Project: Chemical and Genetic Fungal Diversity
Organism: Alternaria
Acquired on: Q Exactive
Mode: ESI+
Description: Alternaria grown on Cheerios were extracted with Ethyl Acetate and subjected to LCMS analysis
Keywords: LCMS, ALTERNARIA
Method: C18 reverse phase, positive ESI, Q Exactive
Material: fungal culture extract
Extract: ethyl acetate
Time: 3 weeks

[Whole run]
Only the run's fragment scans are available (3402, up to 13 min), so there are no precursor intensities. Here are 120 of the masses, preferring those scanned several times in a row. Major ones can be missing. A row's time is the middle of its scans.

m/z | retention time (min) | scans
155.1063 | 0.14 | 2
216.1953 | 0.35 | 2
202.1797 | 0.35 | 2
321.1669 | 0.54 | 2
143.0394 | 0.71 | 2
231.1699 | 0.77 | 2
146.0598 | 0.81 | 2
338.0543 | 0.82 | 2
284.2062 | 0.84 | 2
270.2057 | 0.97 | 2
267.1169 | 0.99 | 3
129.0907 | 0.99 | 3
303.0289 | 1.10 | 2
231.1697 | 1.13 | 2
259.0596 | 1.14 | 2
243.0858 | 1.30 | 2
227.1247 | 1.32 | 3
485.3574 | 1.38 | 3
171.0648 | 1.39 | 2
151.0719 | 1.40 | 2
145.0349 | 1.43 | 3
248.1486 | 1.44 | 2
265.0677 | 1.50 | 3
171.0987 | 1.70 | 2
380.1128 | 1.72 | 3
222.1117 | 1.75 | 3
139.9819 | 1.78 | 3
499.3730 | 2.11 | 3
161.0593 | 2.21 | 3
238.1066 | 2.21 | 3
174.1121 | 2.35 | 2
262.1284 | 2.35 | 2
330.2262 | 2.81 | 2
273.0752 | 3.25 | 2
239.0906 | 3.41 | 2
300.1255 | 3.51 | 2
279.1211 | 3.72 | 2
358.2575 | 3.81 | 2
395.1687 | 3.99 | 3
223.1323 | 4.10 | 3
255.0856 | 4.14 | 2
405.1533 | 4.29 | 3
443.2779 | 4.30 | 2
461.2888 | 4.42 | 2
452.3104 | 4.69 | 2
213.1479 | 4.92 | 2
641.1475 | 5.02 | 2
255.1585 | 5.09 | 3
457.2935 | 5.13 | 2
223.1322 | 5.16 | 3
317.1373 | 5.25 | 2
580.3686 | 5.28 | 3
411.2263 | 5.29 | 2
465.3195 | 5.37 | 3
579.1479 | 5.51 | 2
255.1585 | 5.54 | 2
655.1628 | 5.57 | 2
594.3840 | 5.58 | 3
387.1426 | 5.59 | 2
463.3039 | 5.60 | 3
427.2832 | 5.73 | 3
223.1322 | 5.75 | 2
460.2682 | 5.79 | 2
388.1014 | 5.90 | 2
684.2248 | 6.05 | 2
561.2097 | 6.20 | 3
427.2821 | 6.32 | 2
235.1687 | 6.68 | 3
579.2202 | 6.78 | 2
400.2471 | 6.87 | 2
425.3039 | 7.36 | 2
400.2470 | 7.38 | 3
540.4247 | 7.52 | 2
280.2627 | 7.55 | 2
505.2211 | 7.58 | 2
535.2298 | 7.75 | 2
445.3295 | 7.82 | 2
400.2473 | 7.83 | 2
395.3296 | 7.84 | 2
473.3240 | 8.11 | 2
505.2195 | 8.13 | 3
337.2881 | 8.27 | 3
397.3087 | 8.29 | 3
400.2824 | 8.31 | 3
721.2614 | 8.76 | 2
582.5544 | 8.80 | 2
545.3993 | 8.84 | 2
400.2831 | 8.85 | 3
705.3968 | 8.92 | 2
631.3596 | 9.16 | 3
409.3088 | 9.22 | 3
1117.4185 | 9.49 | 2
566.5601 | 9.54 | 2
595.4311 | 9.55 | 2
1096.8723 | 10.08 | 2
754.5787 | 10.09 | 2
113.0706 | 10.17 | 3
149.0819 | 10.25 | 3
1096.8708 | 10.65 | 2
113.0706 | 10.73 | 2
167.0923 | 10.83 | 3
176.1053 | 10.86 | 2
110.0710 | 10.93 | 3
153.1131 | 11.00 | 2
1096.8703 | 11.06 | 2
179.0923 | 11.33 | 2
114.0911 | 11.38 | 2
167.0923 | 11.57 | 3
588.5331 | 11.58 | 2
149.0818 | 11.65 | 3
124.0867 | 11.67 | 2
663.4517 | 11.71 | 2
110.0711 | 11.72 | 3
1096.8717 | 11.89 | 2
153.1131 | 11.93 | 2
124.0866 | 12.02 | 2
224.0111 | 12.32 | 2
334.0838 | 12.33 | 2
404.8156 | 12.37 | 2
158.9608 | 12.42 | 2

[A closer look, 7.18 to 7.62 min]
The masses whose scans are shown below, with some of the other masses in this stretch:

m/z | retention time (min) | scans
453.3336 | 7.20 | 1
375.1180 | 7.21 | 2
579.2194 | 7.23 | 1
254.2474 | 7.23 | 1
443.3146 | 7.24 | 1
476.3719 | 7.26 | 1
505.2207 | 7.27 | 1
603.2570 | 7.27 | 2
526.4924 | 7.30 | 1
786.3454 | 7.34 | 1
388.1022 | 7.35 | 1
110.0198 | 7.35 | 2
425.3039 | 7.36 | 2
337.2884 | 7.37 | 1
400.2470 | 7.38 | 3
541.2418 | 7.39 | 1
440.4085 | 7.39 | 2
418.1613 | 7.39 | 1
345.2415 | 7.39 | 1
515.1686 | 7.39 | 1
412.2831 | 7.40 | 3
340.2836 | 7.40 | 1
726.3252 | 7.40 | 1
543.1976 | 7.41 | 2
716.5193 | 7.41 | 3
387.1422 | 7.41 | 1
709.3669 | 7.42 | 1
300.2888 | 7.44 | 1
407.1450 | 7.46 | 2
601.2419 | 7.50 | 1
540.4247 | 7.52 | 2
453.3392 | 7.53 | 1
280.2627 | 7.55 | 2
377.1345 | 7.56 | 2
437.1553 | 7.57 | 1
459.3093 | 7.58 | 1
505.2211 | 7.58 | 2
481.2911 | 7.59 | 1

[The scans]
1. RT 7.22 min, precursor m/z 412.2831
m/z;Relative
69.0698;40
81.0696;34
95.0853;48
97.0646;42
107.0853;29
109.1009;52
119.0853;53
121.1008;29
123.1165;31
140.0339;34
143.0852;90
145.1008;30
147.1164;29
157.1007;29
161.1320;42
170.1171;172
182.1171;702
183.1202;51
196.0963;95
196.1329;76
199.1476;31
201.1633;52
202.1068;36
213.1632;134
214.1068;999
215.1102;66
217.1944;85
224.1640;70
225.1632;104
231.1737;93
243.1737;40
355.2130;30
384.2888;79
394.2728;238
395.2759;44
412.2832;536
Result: Neutral losses: H2O to 394.2728. Fragment formulas: 394.2728 C26H36NO2+, 225.1632 C17H21+, 213.1632 C16H21+, 196.0963 C10H14NO3+, 182.1171 C10H16NO2+, 170.1171 C9H16NO2+. Ion formula C26H38NO3+; adduct and structure open.

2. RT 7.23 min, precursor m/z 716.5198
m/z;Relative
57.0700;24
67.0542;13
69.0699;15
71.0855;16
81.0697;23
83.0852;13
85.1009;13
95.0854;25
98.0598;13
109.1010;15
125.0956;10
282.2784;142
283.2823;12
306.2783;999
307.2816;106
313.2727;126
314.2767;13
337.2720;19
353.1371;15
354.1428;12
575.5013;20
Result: Ion formula C39H75NO8P+; adduct and structure open. Class: Glycerophospholipids.

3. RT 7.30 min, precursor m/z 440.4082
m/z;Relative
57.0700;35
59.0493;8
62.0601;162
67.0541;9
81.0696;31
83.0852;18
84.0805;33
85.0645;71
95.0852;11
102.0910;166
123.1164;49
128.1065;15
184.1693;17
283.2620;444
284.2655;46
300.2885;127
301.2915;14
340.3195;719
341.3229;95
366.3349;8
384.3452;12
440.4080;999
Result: Assigned ions: 340.3195 C21H42NO2+, 300.2885 C18H38NO2+, 283.2620 C18H35O2+, 102.0910 C5H12NO+, 85.0645 C5H9O+, 62.0601 C2H8NO+. C27H54NO3+; most likely C27H53NO3 as [M+H]+. No structure assigned. Class: Fatty Acyls.
Possible structures for C27H53NO3 [M+H]+ (probability):
  CCCCCCCCCCCCCCCC(=O)OCCN1C(C)(C)CC(O)CC1(C)C (in silico) 20%
  something else 80%

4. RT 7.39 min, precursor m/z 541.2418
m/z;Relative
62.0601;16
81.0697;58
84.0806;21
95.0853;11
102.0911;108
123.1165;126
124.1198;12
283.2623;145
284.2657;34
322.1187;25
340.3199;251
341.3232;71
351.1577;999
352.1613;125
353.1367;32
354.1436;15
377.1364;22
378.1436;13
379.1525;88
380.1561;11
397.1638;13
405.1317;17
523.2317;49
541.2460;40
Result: By mass alone: 123.1165 C9H15+, 102.0911 C5H12NO+, 81.0697 C6H9+. No confident formula. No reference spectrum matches.

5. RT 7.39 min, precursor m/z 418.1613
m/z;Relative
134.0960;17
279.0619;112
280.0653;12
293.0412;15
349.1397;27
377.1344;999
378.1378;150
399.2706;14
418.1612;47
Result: Ranked ion formulas (unconfirmed): C18H29NO8P+ 0.32; C23H25NNaO5+ 0.19; C19H29ClNO7+ 0.08. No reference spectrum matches.

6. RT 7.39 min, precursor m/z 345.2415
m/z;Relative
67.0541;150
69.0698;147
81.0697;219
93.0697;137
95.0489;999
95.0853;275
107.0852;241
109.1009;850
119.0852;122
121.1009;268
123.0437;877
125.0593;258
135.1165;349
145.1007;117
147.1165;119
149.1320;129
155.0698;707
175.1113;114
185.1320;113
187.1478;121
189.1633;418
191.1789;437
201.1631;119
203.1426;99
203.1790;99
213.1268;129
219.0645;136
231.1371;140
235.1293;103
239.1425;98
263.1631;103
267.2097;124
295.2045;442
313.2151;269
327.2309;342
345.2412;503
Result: Ion formula C22H33O3+; adduct and structure open.

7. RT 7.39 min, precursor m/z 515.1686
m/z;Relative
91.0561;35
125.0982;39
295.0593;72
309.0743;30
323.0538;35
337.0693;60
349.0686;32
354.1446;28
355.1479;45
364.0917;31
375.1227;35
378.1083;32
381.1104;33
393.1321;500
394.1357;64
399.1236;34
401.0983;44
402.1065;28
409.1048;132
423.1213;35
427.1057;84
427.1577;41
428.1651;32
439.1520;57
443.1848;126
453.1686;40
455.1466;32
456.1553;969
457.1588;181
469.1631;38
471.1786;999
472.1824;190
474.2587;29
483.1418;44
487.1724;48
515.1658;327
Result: Neutral losses: CO2 to 471.1786. Ranked ion formulas (unconfirmed): C22H31N2O10S+ 0.16. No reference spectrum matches.

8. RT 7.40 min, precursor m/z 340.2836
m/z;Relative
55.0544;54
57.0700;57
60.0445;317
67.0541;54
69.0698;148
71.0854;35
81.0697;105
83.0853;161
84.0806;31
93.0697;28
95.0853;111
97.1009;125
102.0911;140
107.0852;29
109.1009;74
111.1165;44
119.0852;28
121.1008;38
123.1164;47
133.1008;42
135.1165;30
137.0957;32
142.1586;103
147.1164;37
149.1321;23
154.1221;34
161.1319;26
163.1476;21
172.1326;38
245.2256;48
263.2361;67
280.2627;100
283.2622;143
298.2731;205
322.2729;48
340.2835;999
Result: Assigned ions: 298.2731 C18H36NO2+, 83.0853 C6H11+, 60.0445 C2H6NO+. C20H38NO3+; most likely C20H37NO3 as [M+H]+. No structure assigned.

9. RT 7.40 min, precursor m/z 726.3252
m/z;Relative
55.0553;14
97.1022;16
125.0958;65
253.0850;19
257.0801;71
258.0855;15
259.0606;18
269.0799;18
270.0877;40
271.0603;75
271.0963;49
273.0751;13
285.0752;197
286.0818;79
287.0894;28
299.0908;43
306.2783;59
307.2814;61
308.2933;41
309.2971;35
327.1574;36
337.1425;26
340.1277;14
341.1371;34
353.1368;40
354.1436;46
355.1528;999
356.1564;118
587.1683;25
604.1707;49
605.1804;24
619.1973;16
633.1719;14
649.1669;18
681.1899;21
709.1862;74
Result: By mass alone: 125.0958 C8H13O+. Ranked ion formulas (unconfirmed): C42H48NO10+ 0.36. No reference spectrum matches.

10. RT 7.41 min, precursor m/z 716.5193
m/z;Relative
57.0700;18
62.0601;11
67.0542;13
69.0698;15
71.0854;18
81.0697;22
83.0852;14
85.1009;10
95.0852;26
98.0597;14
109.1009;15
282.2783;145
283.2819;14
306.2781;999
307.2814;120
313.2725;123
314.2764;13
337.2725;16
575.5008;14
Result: Ion formula C39H75NO8P+; adduct and structure open. Class: Glycerophospholipids.

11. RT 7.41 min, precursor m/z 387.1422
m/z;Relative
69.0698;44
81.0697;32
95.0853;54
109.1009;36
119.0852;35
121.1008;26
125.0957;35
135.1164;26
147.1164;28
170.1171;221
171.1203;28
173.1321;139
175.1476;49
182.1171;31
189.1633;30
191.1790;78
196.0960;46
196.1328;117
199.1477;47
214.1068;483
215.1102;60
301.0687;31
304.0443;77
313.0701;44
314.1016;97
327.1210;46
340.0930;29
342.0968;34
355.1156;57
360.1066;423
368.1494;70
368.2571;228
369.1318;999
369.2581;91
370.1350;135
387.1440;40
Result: Neutral losses: H2O to 369.1318. Ion formula probably C21H23O7+.

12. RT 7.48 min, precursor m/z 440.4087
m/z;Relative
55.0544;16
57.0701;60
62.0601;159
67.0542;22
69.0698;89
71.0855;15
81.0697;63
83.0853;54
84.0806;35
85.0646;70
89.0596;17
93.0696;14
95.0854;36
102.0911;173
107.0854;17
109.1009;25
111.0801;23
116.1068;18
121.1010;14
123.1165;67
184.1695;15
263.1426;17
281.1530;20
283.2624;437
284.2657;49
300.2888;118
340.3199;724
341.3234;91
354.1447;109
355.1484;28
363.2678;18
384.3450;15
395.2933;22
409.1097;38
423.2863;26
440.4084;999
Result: Peaks explained: 340.3199 C21H42NO2+, 283.2624 C18H35O2+. C27H54NO3+; most likely C27H53NO3 as [M+H]+. No structure assigned.
Possible structures for C27H53NO3 [M+H]+ (probability):
  CCCCCCCCCCCCCCCC(=O)OCCN1C(C)(C)CC(O)CC1(C)C (in silico) 20%
  something else 80%

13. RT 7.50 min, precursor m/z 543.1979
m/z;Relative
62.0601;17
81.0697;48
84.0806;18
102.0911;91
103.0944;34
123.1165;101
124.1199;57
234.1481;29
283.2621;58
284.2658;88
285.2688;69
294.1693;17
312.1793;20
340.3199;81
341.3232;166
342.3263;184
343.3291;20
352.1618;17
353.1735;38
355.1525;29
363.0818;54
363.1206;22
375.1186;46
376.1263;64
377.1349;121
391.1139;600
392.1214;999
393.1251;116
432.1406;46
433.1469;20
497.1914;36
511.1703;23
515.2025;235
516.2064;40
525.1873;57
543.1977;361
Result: Neutral losses: CO to 515.2025. Ion formula probably C30H32NaO8+. Another ion of the same compound would help confirm this.

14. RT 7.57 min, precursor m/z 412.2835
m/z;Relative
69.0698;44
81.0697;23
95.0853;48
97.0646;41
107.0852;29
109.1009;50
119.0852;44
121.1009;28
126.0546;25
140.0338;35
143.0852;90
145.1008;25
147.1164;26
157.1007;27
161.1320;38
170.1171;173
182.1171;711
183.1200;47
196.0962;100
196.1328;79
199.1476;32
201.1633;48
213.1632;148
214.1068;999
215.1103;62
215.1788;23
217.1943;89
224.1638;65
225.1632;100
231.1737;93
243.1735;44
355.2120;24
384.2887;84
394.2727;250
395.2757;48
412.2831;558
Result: Neutral losses: H2O to 394.2727. Ion formula C26H38NO3+; adduct and structure open. Class: Prenol lipids.

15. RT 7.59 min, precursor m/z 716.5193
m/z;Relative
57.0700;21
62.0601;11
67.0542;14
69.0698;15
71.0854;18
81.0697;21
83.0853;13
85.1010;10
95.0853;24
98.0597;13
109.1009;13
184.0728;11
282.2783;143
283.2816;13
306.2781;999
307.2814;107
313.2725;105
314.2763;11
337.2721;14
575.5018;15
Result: [M+H]+ of C39H74NO8P; a weak lead is LNAPE 16:0/N-18:2, CCCCCC=CCC=CCCCCCCCC(=O)NCCOP(=O)(O)OCC(O)COC(=O)CCCCCCCCCCCCCCC or something close to it. Class: Glycerophospholipids.

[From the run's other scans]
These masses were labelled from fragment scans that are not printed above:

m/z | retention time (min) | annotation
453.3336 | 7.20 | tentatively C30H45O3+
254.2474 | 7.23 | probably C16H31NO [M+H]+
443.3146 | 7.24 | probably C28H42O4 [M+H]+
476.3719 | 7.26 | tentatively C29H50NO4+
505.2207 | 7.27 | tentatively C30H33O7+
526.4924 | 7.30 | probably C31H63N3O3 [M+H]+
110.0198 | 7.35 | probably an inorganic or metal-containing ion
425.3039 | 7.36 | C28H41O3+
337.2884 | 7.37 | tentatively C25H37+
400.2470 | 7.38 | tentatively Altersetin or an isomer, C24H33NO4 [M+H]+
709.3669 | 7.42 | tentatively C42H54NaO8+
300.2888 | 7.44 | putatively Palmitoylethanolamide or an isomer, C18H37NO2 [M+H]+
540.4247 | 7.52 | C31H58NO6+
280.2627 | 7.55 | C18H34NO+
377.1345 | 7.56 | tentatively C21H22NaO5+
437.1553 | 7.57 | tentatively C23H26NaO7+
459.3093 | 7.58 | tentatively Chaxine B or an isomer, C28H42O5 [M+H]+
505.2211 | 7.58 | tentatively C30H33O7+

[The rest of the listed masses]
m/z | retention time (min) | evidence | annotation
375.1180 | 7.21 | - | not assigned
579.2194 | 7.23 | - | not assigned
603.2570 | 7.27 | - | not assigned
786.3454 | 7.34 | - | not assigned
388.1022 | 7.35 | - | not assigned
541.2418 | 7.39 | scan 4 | not assigned
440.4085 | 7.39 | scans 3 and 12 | probably C27H53NO3 [M+H]+
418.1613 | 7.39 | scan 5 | not assigned
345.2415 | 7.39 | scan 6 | C22H33O3+
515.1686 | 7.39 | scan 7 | not assigned
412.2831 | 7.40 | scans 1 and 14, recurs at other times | C26H38NO3+ (perhaps background, or a peak's tail)
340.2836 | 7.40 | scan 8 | probably C20H37NO3 [M+H]+
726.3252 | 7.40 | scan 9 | not assigned
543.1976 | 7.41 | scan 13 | tentatively C30H32NaO8+
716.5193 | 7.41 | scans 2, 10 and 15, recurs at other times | tentatively LNAPE 16:0/N-18:2 or an isomer, C39H74NO8P [M+H]+ (perhaps background, or a peak's tail)
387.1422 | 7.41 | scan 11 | tentatively C21H23O7+
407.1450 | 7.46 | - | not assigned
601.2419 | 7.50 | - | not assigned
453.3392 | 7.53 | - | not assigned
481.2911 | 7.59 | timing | probably [M+Na]+ of the molecule that gives 459.3093 (tentatively Chaxine B or an isomer)

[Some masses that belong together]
- At 7.58 min, 2 masses probably come from one molecule, tentatively Chaxine B or an isomer (C28H42O5): 459.3093 [M+H]+ and 481.2911 [M+Na]+.